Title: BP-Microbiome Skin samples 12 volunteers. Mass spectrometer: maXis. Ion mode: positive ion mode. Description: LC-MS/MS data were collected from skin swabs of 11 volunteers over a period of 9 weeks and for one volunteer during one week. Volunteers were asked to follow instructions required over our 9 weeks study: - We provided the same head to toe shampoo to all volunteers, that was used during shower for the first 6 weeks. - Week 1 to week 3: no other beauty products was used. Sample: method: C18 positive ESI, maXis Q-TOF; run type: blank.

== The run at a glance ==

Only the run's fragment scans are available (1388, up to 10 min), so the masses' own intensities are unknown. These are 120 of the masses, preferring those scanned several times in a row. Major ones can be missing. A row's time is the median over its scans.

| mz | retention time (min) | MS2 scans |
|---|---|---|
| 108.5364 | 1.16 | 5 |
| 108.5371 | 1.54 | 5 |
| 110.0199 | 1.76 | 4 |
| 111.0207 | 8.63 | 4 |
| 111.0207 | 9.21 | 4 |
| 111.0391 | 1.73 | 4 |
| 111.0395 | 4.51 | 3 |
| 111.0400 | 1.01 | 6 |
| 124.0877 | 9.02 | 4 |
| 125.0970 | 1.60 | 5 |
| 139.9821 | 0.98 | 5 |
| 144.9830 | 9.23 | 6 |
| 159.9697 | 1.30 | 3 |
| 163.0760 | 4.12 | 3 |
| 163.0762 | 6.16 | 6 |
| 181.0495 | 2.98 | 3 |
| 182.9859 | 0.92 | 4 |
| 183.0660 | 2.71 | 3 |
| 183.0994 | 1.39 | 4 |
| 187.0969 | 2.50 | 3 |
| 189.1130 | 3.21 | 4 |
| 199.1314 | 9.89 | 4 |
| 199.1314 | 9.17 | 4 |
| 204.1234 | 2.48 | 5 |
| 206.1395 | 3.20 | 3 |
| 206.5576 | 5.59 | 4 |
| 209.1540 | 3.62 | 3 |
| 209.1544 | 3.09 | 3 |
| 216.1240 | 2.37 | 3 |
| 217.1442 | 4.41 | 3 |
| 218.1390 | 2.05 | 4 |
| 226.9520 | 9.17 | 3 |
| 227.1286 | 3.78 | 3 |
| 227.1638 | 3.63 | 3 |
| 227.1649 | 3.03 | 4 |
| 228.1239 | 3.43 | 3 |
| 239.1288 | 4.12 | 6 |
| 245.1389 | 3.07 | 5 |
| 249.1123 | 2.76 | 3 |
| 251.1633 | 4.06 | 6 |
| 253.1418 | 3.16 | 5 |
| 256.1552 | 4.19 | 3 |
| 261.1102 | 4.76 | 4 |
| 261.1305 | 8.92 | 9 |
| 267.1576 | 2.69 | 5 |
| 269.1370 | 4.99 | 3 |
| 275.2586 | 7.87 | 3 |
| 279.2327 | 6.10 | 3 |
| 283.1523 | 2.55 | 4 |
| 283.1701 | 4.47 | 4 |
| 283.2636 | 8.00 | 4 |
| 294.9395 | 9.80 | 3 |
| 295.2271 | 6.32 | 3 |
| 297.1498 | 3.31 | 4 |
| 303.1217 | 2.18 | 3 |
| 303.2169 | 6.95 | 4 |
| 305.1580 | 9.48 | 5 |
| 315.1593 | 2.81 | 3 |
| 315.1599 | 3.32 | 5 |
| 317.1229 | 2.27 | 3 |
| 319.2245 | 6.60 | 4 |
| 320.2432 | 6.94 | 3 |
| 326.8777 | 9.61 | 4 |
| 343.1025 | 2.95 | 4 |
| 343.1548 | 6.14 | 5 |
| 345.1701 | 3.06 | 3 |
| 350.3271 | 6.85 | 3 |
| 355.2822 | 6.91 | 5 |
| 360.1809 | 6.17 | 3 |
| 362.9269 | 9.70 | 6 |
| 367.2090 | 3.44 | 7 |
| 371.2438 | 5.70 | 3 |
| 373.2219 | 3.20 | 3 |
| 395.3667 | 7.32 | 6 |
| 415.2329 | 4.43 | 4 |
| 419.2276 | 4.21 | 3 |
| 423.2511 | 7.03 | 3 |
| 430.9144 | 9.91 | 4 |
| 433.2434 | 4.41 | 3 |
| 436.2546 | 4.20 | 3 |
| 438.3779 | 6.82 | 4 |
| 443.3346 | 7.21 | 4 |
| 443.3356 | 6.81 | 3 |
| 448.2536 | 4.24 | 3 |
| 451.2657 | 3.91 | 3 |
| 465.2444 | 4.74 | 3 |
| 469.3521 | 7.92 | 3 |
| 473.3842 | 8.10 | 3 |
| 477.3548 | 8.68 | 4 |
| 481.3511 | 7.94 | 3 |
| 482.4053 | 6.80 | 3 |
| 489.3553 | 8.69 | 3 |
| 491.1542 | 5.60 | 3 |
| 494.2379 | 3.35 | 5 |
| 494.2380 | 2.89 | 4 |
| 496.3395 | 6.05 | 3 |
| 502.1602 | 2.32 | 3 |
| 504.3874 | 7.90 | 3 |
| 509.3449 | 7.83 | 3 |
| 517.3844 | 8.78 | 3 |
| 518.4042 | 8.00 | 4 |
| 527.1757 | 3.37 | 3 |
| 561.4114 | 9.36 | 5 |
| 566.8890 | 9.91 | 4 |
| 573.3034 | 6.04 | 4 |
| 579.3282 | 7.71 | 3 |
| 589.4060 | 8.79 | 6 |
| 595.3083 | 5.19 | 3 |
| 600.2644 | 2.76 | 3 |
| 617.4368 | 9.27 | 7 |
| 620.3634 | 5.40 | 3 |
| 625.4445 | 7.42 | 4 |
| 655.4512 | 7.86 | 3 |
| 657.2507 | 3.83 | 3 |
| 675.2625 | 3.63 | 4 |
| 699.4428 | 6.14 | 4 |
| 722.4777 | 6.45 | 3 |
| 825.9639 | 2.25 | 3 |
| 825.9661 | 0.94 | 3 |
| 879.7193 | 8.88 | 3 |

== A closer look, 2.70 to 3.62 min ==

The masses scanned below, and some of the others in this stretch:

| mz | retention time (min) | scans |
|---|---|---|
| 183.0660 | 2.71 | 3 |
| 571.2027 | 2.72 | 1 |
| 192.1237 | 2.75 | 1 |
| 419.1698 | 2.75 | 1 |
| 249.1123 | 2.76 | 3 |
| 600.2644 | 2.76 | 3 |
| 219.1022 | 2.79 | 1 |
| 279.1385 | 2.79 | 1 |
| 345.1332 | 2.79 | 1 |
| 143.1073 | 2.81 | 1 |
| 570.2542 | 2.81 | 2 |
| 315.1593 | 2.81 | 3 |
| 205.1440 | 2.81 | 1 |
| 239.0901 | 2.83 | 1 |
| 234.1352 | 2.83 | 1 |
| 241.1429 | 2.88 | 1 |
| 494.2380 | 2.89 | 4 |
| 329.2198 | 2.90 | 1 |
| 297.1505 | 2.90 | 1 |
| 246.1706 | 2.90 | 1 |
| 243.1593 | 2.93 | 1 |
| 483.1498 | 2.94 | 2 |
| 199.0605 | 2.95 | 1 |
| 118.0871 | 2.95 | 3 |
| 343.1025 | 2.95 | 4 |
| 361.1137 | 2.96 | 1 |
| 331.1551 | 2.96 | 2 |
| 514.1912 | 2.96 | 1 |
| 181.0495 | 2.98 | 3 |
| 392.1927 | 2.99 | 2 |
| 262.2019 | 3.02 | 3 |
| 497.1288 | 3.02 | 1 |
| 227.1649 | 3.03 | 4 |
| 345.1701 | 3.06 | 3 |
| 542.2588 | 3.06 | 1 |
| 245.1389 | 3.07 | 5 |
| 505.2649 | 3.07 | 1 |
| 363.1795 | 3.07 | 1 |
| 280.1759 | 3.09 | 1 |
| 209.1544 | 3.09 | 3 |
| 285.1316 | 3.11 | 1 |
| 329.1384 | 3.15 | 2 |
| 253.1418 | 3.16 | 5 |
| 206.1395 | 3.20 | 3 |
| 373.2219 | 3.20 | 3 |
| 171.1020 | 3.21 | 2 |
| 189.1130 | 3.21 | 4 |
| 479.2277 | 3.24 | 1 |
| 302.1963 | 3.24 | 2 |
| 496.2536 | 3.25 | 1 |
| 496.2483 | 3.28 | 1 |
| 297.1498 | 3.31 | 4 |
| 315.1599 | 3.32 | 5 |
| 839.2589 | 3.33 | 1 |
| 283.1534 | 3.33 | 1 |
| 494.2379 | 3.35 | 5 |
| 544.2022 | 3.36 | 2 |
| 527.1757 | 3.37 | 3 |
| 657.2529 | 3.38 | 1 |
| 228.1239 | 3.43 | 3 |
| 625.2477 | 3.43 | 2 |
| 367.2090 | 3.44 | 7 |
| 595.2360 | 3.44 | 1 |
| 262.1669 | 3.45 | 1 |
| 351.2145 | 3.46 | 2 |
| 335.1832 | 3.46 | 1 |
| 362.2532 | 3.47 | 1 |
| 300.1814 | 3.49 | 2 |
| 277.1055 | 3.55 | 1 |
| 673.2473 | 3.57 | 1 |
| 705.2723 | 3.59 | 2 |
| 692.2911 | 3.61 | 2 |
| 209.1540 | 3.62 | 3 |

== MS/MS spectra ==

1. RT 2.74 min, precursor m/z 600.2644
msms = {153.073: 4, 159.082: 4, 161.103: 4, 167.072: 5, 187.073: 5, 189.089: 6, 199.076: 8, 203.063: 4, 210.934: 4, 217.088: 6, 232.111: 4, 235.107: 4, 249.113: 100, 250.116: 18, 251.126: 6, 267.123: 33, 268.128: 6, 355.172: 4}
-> Tentative: Lyoniresinol 9'-glucoside (C28H38O13, [M+NH4]+), COc1cc(C2c3c(cc(OC)c(O)c3OC)CC(CO)C2COC2OC(CO)C(O)C(O)C2O)cc(OC)c1O, or a close isomer. Alternative with the same formula: COc1cc(C2c3cc(OC)c(OC4OC(CO)C(O)C(O)C4O)c(OC)c3CC(CO)C2CO)cc(OC)c1O. Belongs to Lignan glycosides.
Peaks: 167.072 C9H11O3+ | 199.076 C13H11O2+ | 249.113 C14H17O4+ | 251.126 C14H19O4+ | 267.123 C14H19O5+

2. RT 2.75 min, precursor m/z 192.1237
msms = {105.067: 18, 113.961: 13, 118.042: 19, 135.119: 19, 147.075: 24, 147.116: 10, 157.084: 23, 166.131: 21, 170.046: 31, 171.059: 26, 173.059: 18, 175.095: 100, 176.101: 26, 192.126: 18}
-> Composition C8H18NO4+; not identified further. A better scan would help confirm this. Much of the strong signal is not assigned to this ion.

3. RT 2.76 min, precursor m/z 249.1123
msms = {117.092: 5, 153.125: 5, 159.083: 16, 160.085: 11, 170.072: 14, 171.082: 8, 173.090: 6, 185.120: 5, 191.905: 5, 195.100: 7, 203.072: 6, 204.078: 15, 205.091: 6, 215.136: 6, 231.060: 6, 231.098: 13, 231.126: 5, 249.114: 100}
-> Best ion formula, uncertain: C14H17O4+.

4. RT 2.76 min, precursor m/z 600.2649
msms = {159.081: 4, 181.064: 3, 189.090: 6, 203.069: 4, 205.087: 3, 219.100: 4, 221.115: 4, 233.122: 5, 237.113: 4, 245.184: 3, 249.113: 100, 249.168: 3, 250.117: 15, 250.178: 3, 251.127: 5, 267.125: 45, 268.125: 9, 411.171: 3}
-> Composition C28H42NO13+; not identified further. Likely class: Lignan glycosides.
Peaks: 189.090 C12H13O2+ | 219.100 C13H15O3+ | 249.113 C14H17O4+ | 251.127 C14H19O4+

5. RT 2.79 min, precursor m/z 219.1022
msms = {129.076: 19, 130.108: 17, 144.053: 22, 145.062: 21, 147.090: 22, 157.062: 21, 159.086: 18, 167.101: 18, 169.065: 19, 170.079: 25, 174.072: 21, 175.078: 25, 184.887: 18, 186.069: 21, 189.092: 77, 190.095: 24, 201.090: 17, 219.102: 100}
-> Composition C13H15O3+; not identified further. Possibly formed in the source. Much of the strong signal is not assigned to this ion.

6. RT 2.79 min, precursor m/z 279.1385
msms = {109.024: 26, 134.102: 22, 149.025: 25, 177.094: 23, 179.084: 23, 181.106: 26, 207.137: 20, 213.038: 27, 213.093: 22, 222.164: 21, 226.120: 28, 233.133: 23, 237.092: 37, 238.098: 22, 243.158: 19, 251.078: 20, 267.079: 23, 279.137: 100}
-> Best ion formula, uncertain: C19H19O2+. Much of the strong signal is not assigned to this ion.

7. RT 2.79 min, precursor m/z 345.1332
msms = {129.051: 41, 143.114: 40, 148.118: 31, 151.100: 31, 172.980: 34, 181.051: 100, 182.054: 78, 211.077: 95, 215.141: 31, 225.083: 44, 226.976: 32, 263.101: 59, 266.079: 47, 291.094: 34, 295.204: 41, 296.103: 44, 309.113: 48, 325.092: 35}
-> Best ion formula, uncertain: C19H21O6+. A better scan would help confirm this. Much of the strong signal is not assigned to this ion.

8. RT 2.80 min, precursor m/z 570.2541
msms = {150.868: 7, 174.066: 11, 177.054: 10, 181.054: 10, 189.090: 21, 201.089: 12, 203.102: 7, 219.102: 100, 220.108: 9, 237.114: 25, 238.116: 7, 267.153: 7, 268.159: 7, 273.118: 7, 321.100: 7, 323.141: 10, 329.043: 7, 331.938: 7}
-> Composition C27H40NO12+; not identified further.
Peaks: 177.054 C10H9O3+ | 189.090 C12H13O2+ | 201.089 C13H13O2+ | 219.102 C13H15O3+ | 273.118 C9H21O9+ | 321.100 C9H21O12+

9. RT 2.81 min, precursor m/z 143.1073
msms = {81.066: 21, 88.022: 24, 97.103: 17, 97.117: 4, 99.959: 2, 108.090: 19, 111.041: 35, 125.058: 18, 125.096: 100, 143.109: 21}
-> Likely formula C8H14O2 ([M+H]+, ion C8H15O2+).

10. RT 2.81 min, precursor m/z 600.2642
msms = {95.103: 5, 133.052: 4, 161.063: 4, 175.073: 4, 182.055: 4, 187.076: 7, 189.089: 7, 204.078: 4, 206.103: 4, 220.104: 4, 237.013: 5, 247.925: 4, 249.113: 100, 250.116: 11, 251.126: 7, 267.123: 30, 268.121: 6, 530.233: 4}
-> [M+NH4]+ of C28H38O13; a weak lead is Lyoniresinol 9'-glucoside, COc1cc(C2c3c(cc(OC)c(O)c3OC)CC(CO)C2COC2OC(CO)C(O)C(O)C2O)cc(OC)c1O or something close to it. Likely class: Lignan glycosides.
Peaks: 187.076 C12H11O2+ | 189.089 C12H13O2+ | 206.103 C8H16NO5+ | 249.113 C14H17O4+ | 251.126 C14H19O4+ | 267.123 C14H19O5+

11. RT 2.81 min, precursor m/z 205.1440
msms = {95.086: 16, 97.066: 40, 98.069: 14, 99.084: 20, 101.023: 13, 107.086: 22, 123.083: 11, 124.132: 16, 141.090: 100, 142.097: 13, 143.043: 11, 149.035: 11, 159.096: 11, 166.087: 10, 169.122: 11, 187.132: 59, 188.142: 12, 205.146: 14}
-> Likely formula C10H20O4 ([M+H]+, ion C10H21O4+).
Peaks: 95.086 C7H11+ | 97.066 C6H9O+ | 101.023 C4H5O3+ | 107.086 C8H11+ | 141.090 C8H13O2+ | 169.122 C10H17O2+ (2 H2O lost) | 187.132 C10H19O3+ (H2O lost) | 205.146 C10H21O4+ (precursor)

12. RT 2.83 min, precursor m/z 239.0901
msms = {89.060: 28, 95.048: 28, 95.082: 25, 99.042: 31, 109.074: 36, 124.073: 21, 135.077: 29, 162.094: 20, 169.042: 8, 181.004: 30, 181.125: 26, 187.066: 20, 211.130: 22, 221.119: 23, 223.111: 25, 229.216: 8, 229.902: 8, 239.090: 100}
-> Best ion formula, uncertain: C10H16NaO5+. This ion alone may not settle the call.

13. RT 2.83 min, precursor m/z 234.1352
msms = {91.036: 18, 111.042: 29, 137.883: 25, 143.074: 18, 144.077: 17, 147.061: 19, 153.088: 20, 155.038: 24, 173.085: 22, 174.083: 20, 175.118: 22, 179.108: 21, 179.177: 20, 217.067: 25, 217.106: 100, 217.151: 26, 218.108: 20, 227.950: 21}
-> Composition C10H20NO5+; not identified further. A better scan would help confirm this. Much of the strong signal is not assigned to this ion.

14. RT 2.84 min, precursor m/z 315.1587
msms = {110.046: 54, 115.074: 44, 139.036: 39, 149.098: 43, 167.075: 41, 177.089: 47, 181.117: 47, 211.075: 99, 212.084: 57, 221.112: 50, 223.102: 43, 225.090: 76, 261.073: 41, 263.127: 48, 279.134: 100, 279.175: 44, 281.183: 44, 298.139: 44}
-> Best ion formula, uncertain: C19H23O4+. Much of the strong signal is not assigned to this ion.

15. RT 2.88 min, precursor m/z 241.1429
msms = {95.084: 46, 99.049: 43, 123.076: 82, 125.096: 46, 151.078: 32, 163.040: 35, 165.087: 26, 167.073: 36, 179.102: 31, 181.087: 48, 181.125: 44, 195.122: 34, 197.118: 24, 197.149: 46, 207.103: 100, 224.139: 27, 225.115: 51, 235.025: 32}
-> Best ion formula, uncertain: C13H21O4+. The call may need more than this one scan. Much of the strong signal is not assigned to this ion.

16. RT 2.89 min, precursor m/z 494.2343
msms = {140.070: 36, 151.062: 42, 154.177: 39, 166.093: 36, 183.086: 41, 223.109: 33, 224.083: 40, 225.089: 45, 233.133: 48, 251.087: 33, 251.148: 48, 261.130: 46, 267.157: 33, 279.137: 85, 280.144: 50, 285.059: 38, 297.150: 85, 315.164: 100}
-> Best ion formula, uncertain: C25H36NO9+. A better scan would help confirm this.
Peaks: 183.086 C6H15O6+ | 225.089 C15H13O2+ | 233.133 C18H17+ | 251.087 C20H11+ | 251.148 C11H23O6+ | 267.157 C15H23O4+ | 285.059 C12H13O8+ | 297.150 C19H21O3+ | 315.164 C12H27O9+

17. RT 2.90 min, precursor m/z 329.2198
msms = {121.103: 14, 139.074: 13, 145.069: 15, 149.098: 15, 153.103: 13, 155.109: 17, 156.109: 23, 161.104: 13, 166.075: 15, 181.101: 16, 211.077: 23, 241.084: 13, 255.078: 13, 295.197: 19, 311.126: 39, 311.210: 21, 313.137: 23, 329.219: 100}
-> Best ion formula, uncertain: C15H29N4O4+. The call may need more than this one scan. Much of the strong signal is not assigned to this ion.

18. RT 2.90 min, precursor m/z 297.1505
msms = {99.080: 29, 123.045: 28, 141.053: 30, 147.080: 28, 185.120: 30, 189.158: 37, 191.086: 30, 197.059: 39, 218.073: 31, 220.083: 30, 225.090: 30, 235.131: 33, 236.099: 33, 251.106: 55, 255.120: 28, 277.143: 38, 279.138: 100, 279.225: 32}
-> Best ion formula, uncertain: C19H21O3+. A better scan would help confirm this. Much of the strong signal is not assigned to this ion.

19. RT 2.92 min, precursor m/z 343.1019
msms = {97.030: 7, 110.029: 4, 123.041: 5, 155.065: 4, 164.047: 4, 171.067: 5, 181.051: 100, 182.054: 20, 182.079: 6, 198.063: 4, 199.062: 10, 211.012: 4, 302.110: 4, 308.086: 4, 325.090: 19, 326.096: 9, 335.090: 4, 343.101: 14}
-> Best ion formula, uncertain: C15H19O9+.
Peaks: 171.067 C8H11O4+ | 181.051 C9H9O4+ | 325.090 C15H17O8+ (H2O lost) | 343.101 C15H19O9+ (precursor)

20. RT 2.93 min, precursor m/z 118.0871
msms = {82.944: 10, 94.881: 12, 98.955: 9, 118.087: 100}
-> Best ion formula, uncertain: C5H12NO2+. A better scan would help confirm this.

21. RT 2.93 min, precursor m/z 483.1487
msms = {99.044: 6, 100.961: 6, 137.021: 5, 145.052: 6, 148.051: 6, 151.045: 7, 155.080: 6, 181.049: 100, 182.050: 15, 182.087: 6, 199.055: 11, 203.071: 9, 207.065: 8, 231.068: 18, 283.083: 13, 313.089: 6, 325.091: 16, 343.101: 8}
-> Best ion formula, uncertain: C22H27O12+. This ion alone may not settle the call.
Peaks: 99.044 C5H7O2+ | 181.049 C9H9O4+ | 203.071 C12H11O3+ | 207.065 C11H11O4+ | 283.083 C13H15O7+ | 313.089 C14H17O8+ | 325.091 C15H17O8+ | 343.101 C15H19O9+

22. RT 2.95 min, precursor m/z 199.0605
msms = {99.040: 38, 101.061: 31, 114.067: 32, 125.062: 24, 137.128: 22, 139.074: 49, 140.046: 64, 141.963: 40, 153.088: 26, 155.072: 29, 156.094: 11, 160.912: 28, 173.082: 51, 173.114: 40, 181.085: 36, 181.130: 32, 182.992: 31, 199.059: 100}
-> Composition C9H11O5+; not identified further. A better scan would help confirm this. Much of the strong signal is not assigned to this ion.

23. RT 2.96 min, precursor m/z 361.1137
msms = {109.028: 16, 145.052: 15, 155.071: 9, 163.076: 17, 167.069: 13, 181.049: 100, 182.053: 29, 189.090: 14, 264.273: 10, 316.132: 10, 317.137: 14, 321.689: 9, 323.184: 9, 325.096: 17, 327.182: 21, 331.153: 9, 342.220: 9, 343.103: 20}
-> Best ion formula, uncertain: C15H21O10+. This ion alone may not settle the call.
Peaks: 109.028 C6H5O2+ | 155.071 C8H11O3+ | 163.076 C10H11O2+ | 167.069 C9H11O3+ | 181.049 C9H9O4+ | 189.090 C12H13O2+ | 343.103 C15H19O9+ (H2O lost)

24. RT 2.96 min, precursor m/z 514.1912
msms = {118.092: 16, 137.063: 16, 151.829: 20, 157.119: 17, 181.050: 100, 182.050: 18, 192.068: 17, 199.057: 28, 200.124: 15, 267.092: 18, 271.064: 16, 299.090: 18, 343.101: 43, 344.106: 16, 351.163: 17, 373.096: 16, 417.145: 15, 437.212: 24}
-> Best ion formula, uncertain: C23H32NO12+. A better scan would help confirm this. Much of the strong signal is not assigned to this ion.

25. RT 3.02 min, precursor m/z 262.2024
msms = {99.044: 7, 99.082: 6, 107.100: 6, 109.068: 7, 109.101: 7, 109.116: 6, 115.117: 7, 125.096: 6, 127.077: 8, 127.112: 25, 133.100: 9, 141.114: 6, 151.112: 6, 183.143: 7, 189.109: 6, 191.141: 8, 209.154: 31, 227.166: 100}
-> Likely formula C13H24O4 ([M+NH4]+, ion C13H28NO4+).
Peaks: 99.044 C5H7O2+ | 109.101 C8H13+ | 125.096 C8H13O+ | 127.112 C8H15O+ | 133.100 C10H13+ | 151.112 C10H15O+ | 191.141 C13H19O+ | 209.154 C13H21O2+ (2 H2O + NH3 lost) | 227.166 C13H23O3+ (H2O + NH3 lost)

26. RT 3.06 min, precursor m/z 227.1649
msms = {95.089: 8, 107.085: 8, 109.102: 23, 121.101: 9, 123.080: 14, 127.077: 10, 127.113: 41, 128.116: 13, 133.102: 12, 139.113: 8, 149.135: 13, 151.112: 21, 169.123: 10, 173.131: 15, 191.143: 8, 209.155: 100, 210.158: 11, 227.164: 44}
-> Comes out with scan 25, and together they fit one molecule, C13H24O4, as [M+NH4]+ there and [M+H-H2O]+ here. The ion is then C13H23O3+.
Peaks: 107.085 C8H11+ | 109.102 C8H13+ | 121.101 C9H13+ | 123.080 C8H11O+ | 127.077 C7H11O2+ | 127.113 C8H15O+ | 133.102 C10H13+ | 151.112 C10H15O+ (C3H8O2 lost) | 169.123 C10H17O2+ (C3H6O lost) | 173.131 C13H17+ (3 H2O lost) | 191.143 C13H19O+ (2 H2O lost) | 209.155 C13H21O2+ (H2O lost) | 227.164 C13H23O3+ (precursor)

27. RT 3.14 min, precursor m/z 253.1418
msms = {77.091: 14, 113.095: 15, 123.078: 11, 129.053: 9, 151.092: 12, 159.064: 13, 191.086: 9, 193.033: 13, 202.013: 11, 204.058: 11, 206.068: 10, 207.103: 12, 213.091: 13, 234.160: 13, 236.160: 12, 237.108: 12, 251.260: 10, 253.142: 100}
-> Best ion formula, uncertain: C14H21O4+. The call may need more than this one scan.

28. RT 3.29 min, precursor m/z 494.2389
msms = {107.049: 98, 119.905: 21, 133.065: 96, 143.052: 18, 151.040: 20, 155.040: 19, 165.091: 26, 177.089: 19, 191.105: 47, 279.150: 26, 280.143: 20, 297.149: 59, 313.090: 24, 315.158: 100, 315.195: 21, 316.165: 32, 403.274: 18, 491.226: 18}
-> Composition C25H36NO9+; not identified further.
Peaks: 107.049 C7H7O+ | 133.065 C9H9O+ | 165.091 C10H13O2+ | 191.105 C12H15O2+ | 297.149 C19H21O3+ | 313.090 C14H17O8+ | 315.158 C19H23O4+ | 315.195 C20H27O3+

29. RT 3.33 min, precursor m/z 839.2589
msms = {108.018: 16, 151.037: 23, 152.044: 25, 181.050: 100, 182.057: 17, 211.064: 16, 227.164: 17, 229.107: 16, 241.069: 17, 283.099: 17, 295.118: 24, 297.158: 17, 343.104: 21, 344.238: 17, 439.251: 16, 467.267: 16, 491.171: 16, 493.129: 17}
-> Low-mass fragments fit 108.018 C4H2N3O+. No formula scored well. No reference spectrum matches.

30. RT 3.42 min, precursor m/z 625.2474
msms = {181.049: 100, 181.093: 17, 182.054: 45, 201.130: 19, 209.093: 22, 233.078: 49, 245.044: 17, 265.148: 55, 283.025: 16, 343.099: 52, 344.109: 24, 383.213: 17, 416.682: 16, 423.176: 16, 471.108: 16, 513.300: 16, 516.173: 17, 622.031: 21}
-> No formula scored well. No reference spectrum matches.

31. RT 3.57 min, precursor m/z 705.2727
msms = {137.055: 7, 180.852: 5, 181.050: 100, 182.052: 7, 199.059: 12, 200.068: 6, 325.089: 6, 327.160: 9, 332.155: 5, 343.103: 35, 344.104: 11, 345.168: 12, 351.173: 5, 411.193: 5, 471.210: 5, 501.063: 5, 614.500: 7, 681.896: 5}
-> Likely formula C35H44O15 ([M+H]+, ion C35H45O15+). Likely class: Lignan glycosides.
Ranked candidates for C35H44O15 [M+H]+: COc1cc(CC(CO)C(CO)Cc2ccc(OC3OC(COC(=O)c4cc(OC)c(O)c(OC)c4)C(O)C(O)C3O)c(OC)c2)ccc1O (in silico) 0.16 | something else 0.84
Peaks: 181.050 C9H9O4+ | 199.059 C9H11O5+ | 325.089 C15H17O8+ | 327.160 C20H23O4+ | 343.103 C15H19O9+ | 345.168 C20H25O5+ | 351.173 C26H23O+ | 471.210 C19H35O13+

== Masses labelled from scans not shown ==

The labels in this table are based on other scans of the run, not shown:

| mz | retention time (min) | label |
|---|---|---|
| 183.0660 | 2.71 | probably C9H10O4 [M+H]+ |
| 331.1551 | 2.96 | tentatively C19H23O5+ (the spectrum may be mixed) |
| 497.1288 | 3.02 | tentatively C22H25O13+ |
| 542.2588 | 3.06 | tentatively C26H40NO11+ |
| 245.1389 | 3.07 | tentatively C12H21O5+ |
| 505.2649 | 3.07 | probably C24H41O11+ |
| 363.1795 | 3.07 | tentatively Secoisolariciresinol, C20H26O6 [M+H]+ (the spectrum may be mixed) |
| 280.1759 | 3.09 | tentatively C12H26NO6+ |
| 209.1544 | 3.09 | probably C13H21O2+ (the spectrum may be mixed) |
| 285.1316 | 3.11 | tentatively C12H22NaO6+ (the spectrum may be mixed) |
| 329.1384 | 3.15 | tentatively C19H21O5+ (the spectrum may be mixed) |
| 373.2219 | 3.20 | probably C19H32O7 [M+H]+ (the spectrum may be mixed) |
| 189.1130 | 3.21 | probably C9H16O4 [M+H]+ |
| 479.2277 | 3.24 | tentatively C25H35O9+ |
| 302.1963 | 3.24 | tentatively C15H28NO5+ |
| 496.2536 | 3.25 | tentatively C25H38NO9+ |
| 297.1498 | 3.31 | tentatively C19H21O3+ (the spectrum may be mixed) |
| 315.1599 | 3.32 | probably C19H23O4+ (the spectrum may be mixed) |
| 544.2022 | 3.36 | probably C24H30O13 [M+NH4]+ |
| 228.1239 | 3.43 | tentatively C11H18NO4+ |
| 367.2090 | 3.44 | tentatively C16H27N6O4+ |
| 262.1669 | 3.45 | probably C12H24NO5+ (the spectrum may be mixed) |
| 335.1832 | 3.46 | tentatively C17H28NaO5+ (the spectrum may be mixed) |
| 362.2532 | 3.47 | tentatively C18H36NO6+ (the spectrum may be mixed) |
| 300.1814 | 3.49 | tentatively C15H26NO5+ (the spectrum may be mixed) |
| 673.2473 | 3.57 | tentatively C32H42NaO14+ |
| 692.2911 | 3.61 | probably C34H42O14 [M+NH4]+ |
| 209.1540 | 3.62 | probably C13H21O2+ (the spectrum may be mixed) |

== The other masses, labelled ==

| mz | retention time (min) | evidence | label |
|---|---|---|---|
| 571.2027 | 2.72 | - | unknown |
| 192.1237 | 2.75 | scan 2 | probably C8H18NO4+ (the spectrum may be mixed) |
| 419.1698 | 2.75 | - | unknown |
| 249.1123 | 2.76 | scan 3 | tentatively C14H17O4+ |
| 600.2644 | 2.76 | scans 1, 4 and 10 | tentatively Lyoniresinol 9'-glucoside or an isomer, C28H38O13 [M+NH4]+ |
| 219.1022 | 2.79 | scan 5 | probably C13H15O3+ (the spectrum may be mixed) |
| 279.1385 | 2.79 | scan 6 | tentatively C19H19O2+ (the spectrum may be mixed) |
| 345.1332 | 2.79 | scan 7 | tentatively C19H21O6+ (the spectrum may be mixed) |
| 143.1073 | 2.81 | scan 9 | probably C8H14O2 [M+H]+ |
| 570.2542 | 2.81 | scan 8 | C27H40NO12+ |
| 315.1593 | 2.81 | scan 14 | tentatively C19H23O4+ (the spectrum may be mixed) |
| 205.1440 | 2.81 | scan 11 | probably C10H20O4 [M+H]+ |
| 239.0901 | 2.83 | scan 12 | tentatively C10H16NaO5+ |
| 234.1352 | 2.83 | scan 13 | probably C10H20NO5+ (the spectrum may be mixed) |
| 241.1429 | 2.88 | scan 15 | tentatively C13H21O4+ (the spectrum may be mixed) |
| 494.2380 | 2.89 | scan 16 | tentatively C25H36NO9+ |
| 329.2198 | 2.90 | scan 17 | tentatively C15H29N4O4+ (the spectrum may be mixed) |
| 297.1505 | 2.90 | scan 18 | tentatively C19H21O3+ (the spectrum may be mixed) |
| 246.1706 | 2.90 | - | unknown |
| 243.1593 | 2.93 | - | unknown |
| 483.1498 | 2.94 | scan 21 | tentatively C22H27O12+ |
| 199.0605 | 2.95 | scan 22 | probably C9H11O5+ (the spectrum may be mixed) |
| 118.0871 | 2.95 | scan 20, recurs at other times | tentatively C5H12NO2+ (perhaps background, or a peak's tail) |
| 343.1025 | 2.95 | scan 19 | tentatively C15H19O9+ |
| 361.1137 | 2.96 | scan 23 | tentatively C15H21O10+ |
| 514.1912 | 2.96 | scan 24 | tentatively C23H32NO12+ (the spectrum may be mixed) |
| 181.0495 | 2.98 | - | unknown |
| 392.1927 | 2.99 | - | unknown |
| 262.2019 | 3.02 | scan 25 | probably C13H24O4 [M+NH4]+ |
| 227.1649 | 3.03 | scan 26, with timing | probably [M+H-H2O]+ of the molecule that gives 262.2019 (C13H24O4) |
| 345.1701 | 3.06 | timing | probably [M+H-H2O]+ of the molecule that gives 363.1795 (tentatively Secoisolariciresinol) |
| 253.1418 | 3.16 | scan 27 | tentatively C14H21O4+ |
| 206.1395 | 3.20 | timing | probably [M+NH4]+ of the molecule that gives 189.1130 (C9H16O4) |
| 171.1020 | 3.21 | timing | probably [M+H-H2O]+ of the molecule that gives 189.1130 (C9H16O4) |
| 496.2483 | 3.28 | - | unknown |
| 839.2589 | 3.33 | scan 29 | unknown |
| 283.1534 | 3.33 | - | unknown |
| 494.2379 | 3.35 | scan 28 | C25H36NO9+ |
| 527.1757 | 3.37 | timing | probably [M+H]+ of the molecule that gives 544.2022 (C24H30O13) |
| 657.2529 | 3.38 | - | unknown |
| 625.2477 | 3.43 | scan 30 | unknown |
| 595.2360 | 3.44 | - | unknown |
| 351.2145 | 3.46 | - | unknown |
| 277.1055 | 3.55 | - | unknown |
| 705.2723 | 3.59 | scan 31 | probably C35H44O15 [M+H]+ |

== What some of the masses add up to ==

- At 3.02 min, 2 masses probably come from one molecule, C13H24O4: 262.2019 [M+NH4]+ and 227.1649 [M+H-H2O]+.
- At 3.07 min, 2 masses probably come from one molecule, tentatively Secoisolariciresinol (C20H26O6): 363.1795 [M+H]+ and 345.1701 [M+H-H2O]+.
- At 3.21 min, 3 masses probably come from one molecule, C9H16O4: 189.1130 [M+H]+, 206.1395 [M+NH4]+ and 171.1020 [M+H-H2O]+.
- At 3.36 min, 2 masses probably come from one molecule, C24H30O13: 544.2022 [M+NH4]+ and 527.1757 [M+H]+.